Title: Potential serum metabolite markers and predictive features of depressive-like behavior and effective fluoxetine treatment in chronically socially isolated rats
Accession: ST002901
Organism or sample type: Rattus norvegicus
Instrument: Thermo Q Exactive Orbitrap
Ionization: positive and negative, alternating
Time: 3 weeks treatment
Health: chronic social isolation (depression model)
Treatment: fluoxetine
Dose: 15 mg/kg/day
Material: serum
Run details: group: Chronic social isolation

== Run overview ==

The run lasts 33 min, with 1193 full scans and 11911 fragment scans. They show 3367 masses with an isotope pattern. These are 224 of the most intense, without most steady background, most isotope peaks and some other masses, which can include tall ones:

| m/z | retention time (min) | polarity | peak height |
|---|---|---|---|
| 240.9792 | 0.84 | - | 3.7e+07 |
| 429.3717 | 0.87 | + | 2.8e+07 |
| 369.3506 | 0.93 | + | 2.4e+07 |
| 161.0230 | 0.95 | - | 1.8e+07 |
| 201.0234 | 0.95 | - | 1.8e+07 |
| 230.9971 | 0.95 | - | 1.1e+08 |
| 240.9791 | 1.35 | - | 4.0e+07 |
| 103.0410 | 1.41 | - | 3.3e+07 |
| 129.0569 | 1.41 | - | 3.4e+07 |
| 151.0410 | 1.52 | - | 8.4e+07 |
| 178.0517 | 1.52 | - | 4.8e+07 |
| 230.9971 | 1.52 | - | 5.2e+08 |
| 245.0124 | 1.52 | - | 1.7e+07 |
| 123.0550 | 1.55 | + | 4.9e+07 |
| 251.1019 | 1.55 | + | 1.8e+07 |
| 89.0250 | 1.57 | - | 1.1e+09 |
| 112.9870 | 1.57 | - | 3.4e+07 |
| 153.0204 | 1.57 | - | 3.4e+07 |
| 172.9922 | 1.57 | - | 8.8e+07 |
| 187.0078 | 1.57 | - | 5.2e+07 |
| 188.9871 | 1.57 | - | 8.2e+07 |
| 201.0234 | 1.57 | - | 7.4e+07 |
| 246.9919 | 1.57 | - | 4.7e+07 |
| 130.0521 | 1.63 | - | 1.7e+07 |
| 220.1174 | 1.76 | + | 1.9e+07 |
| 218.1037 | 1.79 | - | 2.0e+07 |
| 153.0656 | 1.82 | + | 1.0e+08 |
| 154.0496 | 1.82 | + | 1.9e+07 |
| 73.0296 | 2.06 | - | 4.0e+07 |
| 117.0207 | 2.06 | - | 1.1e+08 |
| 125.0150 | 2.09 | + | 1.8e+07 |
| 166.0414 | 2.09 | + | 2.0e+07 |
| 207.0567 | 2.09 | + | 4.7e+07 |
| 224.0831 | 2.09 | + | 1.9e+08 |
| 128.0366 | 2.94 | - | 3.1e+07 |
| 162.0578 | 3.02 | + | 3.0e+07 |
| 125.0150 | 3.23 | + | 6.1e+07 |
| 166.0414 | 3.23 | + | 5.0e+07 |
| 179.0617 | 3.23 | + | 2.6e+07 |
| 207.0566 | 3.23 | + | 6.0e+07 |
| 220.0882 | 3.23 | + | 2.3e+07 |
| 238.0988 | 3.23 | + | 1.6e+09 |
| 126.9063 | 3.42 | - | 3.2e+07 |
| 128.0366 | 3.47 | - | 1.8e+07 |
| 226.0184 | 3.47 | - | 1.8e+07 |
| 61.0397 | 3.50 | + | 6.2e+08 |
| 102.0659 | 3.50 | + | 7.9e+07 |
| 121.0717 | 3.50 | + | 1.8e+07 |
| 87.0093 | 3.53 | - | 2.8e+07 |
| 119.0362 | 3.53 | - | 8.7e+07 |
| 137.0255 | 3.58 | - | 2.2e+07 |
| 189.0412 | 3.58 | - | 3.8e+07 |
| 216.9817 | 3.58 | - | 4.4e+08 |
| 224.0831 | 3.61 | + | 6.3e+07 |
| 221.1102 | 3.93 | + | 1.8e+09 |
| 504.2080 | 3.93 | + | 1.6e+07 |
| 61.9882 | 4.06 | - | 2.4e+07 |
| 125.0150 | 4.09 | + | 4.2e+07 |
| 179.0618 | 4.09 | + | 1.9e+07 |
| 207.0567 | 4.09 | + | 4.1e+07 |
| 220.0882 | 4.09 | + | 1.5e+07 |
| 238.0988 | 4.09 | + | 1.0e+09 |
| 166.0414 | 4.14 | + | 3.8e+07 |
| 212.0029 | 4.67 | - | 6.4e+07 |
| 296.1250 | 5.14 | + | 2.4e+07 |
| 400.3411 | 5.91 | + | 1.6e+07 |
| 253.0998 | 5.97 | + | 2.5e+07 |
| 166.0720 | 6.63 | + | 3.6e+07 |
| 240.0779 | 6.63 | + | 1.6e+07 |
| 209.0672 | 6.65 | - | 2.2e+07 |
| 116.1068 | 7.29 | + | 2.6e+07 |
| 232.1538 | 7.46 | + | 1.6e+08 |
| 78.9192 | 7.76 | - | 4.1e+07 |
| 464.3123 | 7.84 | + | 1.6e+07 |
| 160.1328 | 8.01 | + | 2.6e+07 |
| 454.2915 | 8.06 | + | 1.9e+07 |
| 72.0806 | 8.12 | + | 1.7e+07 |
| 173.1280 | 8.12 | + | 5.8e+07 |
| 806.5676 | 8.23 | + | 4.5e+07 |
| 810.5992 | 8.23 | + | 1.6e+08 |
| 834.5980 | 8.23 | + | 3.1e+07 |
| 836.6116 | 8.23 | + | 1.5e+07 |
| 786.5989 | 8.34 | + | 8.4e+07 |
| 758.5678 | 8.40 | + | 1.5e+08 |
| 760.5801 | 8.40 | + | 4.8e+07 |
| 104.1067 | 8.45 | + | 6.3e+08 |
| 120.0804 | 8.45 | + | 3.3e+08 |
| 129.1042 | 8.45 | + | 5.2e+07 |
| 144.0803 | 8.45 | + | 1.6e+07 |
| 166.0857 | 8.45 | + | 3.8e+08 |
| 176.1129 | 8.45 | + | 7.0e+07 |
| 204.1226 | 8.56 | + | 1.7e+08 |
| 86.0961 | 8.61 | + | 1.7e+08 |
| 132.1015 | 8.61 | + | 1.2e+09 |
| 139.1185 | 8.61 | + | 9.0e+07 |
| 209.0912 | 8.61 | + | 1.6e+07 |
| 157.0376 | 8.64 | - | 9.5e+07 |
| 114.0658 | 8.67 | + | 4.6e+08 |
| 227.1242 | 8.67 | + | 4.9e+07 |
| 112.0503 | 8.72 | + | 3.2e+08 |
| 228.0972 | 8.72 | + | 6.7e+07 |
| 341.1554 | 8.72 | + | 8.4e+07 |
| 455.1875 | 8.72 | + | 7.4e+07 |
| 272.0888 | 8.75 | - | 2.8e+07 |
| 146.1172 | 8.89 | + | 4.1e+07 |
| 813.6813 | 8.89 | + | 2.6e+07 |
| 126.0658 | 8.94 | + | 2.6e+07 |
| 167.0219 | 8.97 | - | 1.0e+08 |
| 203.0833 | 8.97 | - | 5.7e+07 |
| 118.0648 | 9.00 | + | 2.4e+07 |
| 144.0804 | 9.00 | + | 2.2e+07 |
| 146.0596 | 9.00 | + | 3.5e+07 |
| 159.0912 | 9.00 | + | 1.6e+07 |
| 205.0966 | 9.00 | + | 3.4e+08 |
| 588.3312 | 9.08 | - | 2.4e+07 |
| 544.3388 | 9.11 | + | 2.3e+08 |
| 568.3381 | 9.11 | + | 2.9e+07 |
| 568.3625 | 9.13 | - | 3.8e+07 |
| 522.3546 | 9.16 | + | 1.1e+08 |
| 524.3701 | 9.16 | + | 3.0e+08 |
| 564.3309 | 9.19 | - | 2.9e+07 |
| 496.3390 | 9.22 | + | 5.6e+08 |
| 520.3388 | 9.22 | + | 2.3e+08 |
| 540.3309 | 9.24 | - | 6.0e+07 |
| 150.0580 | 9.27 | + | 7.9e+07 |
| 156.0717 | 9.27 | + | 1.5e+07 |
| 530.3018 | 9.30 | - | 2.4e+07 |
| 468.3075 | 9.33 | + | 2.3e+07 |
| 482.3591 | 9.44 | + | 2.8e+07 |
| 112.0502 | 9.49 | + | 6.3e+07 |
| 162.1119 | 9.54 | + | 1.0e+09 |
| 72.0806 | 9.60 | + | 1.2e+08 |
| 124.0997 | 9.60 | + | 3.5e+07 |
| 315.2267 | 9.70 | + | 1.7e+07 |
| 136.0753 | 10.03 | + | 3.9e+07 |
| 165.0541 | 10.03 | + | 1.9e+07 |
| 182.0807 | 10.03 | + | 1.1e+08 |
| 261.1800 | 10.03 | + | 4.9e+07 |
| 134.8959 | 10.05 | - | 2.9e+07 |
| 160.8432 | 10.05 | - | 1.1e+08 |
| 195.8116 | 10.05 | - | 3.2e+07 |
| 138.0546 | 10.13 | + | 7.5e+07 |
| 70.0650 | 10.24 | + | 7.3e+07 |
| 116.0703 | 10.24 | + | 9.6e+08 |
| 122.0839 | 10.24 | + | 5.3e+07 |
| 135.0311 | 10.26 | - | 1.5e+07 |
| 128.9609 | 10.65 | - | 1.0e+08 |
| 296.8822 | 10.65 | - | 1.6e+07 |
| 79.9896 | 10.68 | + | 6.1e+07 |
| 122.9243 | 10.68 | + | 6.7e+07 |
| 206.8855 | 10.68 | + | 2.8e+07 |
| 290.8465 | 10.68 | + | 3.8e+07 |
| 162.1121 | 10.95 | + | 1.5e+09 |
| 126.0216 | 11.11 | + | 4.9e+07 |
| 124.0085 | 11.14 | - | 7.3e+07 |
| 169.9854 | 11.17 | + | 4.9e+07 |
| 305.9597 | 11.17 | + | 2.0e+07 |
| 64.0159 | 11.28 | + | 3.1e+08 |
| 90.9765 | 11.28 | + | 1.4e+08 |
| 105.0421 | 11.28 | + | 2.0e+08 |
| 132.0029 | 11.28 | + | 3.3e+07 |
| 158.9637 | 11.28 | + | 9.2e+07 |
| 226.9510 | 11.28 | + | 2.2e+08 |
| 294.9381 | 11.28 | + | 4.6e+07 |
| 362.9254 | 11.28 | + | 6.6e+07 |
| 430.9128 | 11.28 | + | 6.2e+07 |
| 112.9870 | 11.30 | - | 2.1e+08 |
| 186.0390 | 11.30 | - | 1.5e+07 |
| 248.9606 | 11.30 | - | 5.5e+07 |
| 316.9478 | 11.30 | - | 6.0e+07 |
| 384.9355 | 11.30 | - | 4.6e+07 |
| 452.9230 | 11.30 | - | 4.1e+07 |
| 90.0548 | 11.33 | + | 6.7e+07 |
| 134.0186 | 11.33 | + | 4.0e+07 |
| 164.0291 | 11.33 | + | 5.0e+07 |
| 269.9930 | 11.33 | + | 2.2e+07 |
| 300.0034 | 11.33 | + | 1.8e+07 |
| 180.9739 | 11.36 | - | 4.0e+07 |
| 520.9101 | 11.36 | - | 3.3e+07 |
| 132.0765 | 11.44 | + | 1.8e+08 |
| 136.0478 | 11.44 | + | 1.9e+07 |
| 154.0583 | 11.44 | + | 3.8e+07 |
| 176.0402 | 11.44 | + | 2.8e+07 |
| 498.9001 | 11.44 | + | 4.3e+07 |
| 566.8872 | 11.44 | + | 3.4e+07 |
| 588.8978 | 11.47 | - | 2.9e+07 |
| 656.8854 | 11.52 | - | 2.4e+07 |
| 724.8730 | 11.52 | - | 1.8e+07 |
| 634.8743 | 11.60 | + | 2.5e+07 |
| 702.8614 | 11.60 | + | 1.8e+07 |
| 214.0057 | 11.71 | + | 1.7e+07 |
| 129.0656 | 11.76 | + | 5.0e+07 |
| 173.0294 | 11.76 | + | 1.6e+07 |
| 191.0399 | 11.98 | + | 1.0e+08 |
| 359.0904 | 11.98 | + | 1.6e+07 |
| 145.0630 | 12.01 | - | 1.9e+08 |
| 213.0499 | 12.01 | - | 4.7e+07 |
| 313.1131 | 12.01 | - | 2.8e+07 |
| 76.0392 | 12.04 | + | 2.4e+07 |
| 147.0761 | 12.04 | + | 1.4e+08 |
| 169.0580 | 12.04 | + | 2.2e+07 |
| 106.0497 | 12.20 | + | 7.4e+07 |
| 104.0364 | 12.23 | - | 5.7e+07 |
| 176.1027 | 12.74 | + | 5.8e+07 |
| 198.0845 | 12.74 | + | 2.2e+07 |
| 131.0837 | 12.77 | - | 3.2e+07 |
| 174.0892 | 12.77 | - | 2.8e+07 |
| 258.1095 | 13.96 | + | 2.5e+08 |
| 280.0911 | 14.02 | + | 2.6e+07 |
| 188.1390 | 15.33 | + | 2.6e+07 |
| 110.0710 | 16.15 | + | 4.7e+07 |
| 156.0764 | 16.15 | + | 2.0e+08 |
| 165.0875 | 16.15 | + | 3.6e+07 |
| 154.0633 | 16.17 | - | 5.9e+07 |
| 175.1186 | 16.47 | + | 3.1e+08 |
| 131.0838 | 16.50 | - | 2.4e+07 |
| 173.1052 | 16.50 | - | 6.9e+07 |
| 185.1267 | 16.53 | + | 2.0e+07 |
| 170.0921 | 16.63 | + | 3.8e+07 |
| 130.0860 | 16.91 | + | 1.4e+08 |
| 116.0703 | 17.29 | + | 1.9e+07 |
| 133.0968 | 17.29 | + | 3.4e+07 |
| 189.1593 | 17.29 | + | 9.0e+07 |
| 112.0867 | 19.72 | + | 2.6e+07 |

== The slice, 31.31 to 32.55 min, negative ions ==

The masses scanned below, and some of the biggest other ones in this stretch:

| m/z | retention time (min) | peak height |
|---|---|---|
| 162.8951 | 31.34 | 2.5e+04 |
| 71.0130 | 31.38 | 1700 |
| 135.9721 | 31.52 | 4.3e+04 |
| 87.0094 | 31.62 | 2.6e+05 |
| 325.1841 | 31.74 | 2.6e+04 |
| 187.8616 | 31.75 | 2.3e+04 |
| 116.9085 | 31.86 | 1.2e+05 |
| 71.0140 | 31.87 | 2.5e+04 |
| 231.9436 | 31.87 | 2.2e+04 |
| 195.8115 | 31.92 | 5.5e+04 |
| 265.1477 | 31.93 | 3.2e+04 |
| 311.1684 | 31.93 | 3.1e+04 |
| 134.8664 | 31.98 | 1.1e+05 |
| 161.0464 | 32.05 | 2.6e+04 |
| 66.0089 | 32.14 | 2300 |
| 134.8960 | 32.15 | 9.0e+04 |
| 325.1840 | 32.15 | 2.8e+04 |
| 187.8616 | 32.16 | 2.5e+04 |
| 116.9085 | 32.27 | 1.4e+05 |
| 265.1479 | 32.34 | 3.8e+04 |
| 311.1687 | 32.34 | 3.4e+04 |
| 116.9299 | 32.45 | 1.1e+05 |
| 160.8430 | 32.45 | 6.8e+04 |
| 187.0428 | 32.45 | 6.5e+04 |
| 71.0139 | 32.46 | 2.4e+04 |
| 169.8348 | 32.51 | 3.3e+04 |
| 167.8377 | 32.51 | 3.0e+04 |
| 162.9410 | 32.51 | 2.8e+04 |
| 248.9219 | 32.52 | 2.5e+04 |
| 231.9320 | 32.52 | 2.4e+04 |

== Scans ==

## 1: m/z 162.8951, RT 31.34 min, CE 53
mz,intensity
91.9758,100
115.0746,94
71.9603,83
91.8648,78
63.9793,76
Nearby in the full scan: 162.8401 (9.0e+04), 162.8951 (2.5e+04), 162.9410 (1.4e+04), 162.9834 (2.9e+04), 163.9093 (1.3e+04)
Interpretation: Likely inorganic or metal-containing ion. (p = 0.65) The spectrum may be mixed.

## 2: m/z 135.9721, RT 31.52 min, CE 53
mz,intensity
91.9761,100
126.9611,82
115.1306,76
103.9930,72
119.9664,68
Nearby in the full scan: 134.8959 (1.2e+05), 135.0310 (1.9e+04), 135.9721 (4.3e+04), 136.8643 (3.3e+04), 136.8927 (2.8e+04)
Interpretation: Likely inorganic or metal-containing ion. (p = 0.65)

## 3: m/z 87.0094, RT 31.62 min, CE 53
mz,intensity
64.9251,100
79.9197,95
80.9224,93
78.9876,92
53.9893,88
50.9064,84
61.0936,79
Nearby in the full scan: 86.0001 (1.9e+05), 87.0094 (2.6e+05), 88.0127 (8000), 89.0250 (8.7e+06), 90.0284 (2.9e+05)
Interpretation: Likely inorganic or metal-containing ion. (p = 0.65)

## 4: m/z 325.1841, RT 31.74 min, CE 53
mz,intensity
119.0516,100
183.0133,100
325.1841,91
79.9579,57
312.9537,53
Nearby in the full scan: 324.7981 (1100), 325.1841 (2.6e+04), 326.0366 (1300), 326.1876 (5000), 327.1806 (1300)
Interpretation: C18H29O3S-; most likely C18H30O3S as [M-H]-. No structure assigned. A better scan would help confirm this. (p = 0.72).
Structure candidates for C18H30O3S [M-H]-, most likely first:
0.06 4-dodecan-3-ylbenzenesulfonic acid, CCCCCCCCCC(CC)c1ccc(S(=O)(=O)O)cc1
0.03 4-dodecan-5-ylbenzenesulfonic acid, CCCCCCCC(CCCC)c1ccc(S(=O)(=O)O)cc1
0.03 4-dodecan-2-ylbenzenesulfonic acid, CCCCCCCCCCC(C)c1ccc(S(=O)(=O)O)cc1
0.03 4-dodecan-4-ylbenzenesulfonic acid, CCCCCCCCC(CCC)c1ccc(S(=O)(=O)O)cc1
0.03 4-dodecan-6-ylbenzenesulfonic acid, CCCCCCC(CCCCC)c1ccc(S(=O)(=O)O)cc1
0.82 not listed
Peak formulas, by exact mass:
183.0133 = C8H7O3S-
325.1841 = C18H29O3S- precursor

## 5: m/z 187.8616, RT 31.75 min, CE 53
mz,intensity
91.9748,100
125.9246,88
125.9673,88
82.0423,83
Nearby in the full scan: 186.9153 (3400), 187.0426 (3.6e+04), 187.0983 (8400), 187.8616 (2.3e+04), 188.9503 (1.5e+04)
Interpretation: Likely inorganic or metal-containing ion. (p = 0.65)

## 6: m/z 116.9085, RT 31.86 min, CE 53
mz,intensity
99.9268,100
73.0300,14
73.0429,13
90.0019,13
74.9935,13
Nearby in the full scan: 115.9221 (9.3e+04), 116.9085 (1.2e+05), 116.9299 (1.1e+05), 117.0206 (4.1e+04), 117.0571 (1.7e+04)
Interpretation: Likely inorganic or metal-containing ion. A better scan would help confirm this. (p = 0.78) The spectrum may be mixed.

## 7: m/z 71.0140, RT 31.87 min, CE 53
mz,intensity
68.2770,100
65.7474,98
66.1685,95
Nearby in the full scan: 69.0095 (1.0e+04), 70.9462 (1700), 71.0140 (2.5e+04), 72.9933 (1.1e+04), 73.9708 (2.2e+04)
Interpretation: Best ion formula, uncertain: C3H3O2-. This ion alone may not settle the call. Some main peaks are unassigned, so the spectrum may be mixed.

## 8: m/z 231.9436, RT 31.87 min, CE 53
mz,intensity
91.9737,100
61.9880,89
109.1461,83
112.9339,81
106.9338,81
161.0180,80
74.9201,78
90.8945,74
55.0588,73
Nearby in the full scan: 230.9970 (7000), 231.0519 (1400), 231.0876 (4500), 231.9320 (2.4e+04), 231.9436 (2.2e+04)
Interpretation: Likely inorganic or metal-containing ion. (p = 0.65) The spectrum may be mixed.

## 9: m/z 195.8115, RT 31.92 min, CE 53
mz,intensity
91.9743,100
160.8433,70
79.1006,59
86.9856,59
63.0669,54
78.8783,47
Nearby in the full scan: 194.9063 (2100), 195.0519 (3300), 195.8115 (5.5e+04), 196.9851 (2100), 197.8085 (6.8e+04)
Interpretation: Likely inorganic or metal-containing ion. (p = 0.65)

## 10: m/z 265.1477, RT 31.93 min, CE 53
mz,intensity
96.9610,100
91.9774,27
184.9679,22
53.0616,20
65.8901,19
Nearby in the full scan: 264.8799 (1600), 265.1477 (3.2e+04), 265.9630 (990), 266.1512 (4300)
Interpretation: Best ion formula, uncertain: C12H25O4S-. (p = 0.51).
Peak formulas, by exact mass:
96.9610 = HO4S-

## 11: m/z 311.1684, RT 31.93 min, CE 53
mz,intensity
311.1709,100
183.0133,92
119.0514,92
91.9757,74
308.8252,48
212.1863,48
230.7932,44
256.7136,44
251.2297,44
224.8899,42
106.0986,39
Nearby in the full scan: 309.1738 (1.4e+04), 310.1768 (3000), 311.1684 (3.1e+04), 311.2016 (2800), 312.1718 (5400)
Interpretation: Composition C17H27O3S-; not identified further. A better scan would help confirm this. Some main peaks are unassigned, so the spectrum may be mixed.

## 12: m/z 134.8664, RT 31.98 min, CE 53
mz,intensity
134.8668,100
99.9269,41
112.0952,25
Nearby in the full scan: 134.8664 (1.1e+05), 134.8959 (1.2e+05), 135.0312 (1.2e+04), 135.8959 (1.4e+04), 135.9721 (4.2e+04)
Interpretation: Likely inorganic or metal-containing ion. A better scan would help confirm this. (p = 0.67) The spectrum may be mixed.

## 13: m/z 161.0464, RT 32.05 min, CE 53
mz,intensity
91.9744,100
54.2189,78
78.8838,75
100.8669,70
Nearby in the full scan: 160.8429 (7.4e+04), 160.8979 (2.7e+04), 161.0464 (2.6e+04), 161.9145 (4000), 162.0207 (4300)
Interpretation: Best ion formula, uncertain: C7H5N4O-. A better scan would help confirm this. Some main peaks are unassigned, so the spectrum may be mixed. The spectrum may be mixed.

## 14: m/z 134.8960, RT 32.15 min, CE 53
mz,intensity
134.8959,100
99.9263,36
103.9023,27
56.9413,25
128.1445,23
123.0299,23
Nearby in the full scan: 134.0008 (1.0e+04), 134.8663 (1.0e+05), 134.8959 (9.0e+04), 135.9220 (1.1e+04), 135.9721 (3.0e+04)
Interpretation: Likely inorganic or metal-containing ion. (p = 0.65) The spectrum may be mixed.

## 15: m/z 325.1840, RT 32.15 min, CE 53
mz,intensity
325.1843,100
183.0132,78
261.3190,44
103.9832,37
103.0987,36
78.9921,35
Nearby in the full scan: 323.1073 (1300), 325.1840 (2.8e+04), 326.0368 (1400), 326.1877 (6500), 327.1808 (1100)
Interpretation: Best ion formula, uncertain: C18H29O3S-. A better scan would help confirm this.

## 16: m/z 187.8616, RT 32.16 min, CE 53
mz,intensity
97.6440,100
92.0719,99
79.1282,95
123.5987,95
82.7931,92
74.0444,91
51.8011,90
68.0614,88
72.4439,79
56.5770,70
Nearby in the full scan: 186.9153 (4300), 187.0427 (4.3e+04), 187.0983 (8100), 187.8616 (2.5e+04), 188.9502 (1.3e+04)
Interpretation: Likely inorganic or metal-containing ion. A better scan would help confirm this. (p = 0.78)

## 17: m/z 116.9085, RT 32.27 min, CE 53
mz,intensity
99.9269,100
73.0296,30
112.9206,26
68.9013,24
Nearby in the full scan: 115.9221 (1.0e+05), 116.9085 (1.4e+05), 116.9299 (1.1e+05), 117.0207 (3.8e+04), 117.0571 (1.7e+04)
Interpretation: Likely inorganic or metal-containing ion. (p = 0.80) The spectrum may be mixed.

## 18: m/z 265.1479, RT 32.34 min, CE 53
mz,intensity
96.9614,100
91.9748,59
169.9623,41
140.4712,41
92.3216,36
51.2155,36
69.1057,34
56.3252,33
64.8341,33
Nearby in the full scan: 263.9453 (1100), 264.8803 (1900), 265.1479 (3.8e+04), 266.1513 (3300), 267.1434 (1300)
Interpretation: Best ion formula, uncertain: C12H25O4S-. A better scan would help confirm this. Some main peaks are unassigned, so the spectrum may be mixed.

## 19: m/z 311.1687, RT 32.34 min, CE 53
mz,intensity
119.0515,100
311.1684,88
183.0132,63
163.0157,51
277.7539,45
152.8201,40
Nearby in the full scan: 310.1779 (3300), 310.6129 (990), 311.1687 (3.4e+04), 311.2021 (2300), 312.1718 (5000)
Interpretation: C17H27O3S-; most likely C17H28O3S as [M-H]-. No structure assigned. (p = 0.92). Likely class: Benzene and substituted derivatives. A better scan would help confirm this.
Structure candidates for C17H28O3S [M-H]-, most likely first:
0.09 4-undecan-3-ylbenzenesulfonic acid, CCCCCCCCC(CC)c1ccc(S(=O)(=O)O)cc1
0.06 C11-LAS, CCCCCCC(CCCC)c1ccc(S(=O)(=O)O)cc1
0.04 4-undecan-6-ylbenzenesulfonic acid, CCCCCC(CCCCC)c1ccc(S(=O)(=O)O)cc1
0.03 4-undecan-2-ylbenzenesulfonic acid, CCCCCCCCCC(C)c1ccc(S(=O)(=O)O)cc1
0.78 not listed
Peak formulas, by exact mass:
119.0515 = C8H7O-
183.0132 = C8H7O3S-
311.1684 = C17H27O3S- precursor

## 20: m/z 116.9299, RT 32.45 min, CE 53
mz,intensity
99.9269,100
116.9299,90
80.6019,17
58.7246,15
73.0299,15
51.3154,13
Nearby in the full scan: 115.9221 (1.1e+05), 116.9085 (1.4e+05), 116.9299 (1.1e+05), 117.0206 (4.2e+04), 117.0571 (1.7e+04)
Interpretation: Likely inorganic or metal-containing ion. A better scan would help confirm this. (p = 0.78) The spectrum may be mixed.

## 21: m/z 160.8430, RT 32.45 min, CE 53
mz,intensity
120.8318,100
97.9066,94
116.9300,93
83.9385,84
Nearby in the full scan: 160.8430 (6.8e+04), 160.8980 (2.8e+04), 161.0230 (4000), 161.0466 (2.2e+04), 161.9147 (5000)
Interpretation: Likely inorganic or metal-containing ion. (p = 0.65)

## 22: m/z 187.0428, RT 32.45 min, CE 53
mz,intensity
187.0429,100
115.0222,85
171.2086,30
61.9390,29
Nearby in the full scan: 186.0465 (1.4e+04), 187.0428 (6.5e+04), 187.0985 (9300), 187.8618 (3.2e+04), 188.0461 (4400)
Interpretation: Best ion formula, uncertain: C8H11O3S-. (p = 0.59).
Peak formulas, by exact mass:
115.0222 = C5H7OS- loss of C3H4O2
187.0429 = C8H11O3S- precursor

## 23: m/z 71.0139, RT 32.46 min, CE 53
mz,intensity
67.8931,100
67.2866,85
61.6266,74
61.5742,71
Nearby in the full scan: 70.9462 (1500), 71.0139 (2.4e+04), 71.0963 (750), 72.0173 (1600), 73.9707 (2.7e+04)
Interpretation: Best ion formula, uncertain: C3H3O2-. This ion alone may not settle the call. Some main peaks are unassigned, so the spectrum may be mixed.

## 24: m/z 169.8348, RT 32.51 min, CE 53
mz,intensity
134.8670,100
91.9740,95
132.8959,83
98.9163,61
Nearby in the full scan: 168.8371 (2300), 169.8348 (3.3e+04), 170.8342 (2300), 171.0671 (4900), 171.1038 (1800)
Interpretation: Likely inorganic or metal-containing ion. (p = 0.65)

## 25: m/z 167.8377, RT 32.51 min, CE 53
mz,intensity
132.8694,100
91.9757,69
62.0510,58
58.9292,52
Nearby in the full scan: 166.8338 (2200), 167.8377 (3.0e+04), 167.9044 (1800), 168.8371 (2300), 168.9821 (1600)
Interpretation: Likely inorganic or metal-containing ion. (p = 0.65)

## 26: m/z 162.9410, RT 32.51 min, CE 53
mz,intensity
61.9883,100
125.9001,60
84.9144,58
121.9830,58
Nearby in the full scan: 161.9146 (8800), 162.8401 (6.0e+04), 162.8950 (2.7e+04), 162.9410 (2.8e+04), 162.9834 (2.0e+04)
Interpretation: Likely inorganic or metal-containing ion. (p = 0.65) The spectrum may be mixed.

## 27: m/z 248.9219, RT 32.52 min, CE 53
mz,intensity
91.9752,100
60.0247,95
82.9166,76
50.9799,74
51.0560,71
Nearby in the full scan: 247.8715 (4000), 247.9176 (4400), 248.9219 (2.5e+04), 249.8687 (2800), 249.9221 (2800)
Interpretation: Likely inorganic or metal-containing ion. (p = 0.65)

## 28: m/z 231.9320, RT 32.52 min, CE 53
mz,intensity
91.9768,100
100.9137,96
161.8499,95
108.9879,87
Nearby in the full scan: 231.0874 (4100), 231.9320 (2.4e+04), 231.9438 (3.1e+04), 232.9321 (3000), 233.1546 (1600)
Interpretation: Likely inorganic or metal-containing ion. (p = 0.65) The spectrum may be mixed.

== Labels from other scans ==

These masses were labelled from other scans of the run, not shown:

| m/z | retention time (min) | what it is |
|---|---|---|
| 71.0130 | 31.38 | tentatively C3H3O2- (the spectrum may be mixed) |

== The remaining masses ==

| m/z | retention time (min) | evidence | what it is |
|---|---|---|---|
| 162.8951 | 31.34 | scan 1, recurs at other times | probably an inorganic or metal-containing ion (perhaps background, or a peak's tail) |
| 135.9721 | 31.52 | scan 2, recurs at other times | probably an inorganic or metal-containing ion (perhaps background, or a peak's tail) |
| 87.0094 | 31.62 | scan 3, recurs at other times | probably an inorganic or metal-containing ion (perhaps background, or a peak's tail) |
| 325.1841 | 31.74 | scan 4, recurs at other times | probably C18H30O3S [M-H]- (perhaps background, or a peak's tail) |
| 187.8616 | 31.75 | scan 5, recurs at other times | probably an inorganic or metal-containing ion (perhaps background, or a peak's tail) |
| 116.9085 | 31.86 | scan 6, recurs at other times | probably an inorganic or metal-containing ion (perhaps background, or a peak's tail) |
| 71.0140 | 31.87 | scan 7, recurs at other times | tentatively C3H3O2- (the spectrum may be mixed) (perhaps background, or a peak's tail) |
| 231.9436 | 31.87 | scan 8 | probably an inorganic or metal-containing ion |
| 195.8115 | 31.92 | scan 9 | probably an inorganic or metal-containing ion |
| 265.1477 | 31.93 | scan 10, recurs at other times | tentatively C12H25O4S- (perhaps background, or a peak's tail) |
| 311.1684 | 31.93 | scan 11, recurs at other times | probably C17H27O3S- (the spectrum may be mixed) (perhaps background, or a peak's tail) |
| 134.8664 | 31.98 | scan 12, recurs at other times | probably an inorganic or metal-containing ion (perhaps background, or a peak's tail) |
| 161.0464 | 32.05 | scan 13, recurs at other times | tentatively C7H5N4O- (the spectrum may be mixed) (perhaps background, or a peak's tail) |
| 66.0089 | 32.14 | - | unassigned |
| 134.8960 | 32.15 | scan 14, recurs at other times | probably an inorganic or metal-containing ion (perhaps background, or a peak's tail) |
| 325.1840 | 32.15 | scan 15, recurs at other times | tentatively C18H29O3S- (perhaps background, or a peak's tail) |
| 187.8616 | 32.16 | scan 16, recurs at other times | probably an inorganic or metal-containing ion (perhaps background, or a peak's tail) |
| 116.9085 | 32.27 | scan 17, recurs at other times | probably an inorganic or metal-containing ion (perhaps background, or a peak's tail) |
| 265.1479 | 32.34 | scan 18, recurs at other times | tentatively C12H25O4S- (the spectrum may be mixed) (perhaps background, or a peak's tail) |
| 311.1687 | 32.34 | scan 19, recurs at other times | probably C17H28O3S [M-H]- (perhaps background, or a peak's tail) |
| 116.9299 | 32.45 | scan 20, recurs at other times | probably an inorganic or metal-containing ion (perhaps background, or a peak's tail) |
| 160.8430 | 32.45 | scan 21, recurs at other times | probably an inorganic or metal-containing ion (perhaps background, or a peak's tail) |
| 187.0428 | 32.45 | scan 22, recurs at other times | tentatively C8H11O3S- (perhaps background, or a peak's tail) |
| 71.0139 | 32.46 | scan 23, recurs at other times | tentatively C3H3O2- (the spectrum may be mixed) (perhaps background, or a peak's tail) |
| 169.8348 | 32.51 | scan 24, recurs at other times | probably an inorganic or metal-containing ion (perhaps background, or a peak's tail) |
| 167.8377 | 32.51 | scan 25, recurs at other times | probably an inorganic or metal-containing ion (perhaps background, or a peak's tail) |
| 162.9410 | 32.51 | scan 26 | probably an inorganic or metal-containing ion |
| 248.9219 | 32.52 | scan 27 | probably an inorganic or metal-containing ion |
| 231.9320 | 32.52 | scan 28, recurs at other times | probably an inorganic or metal-containing ion (perhaps background, or a peak's tail) |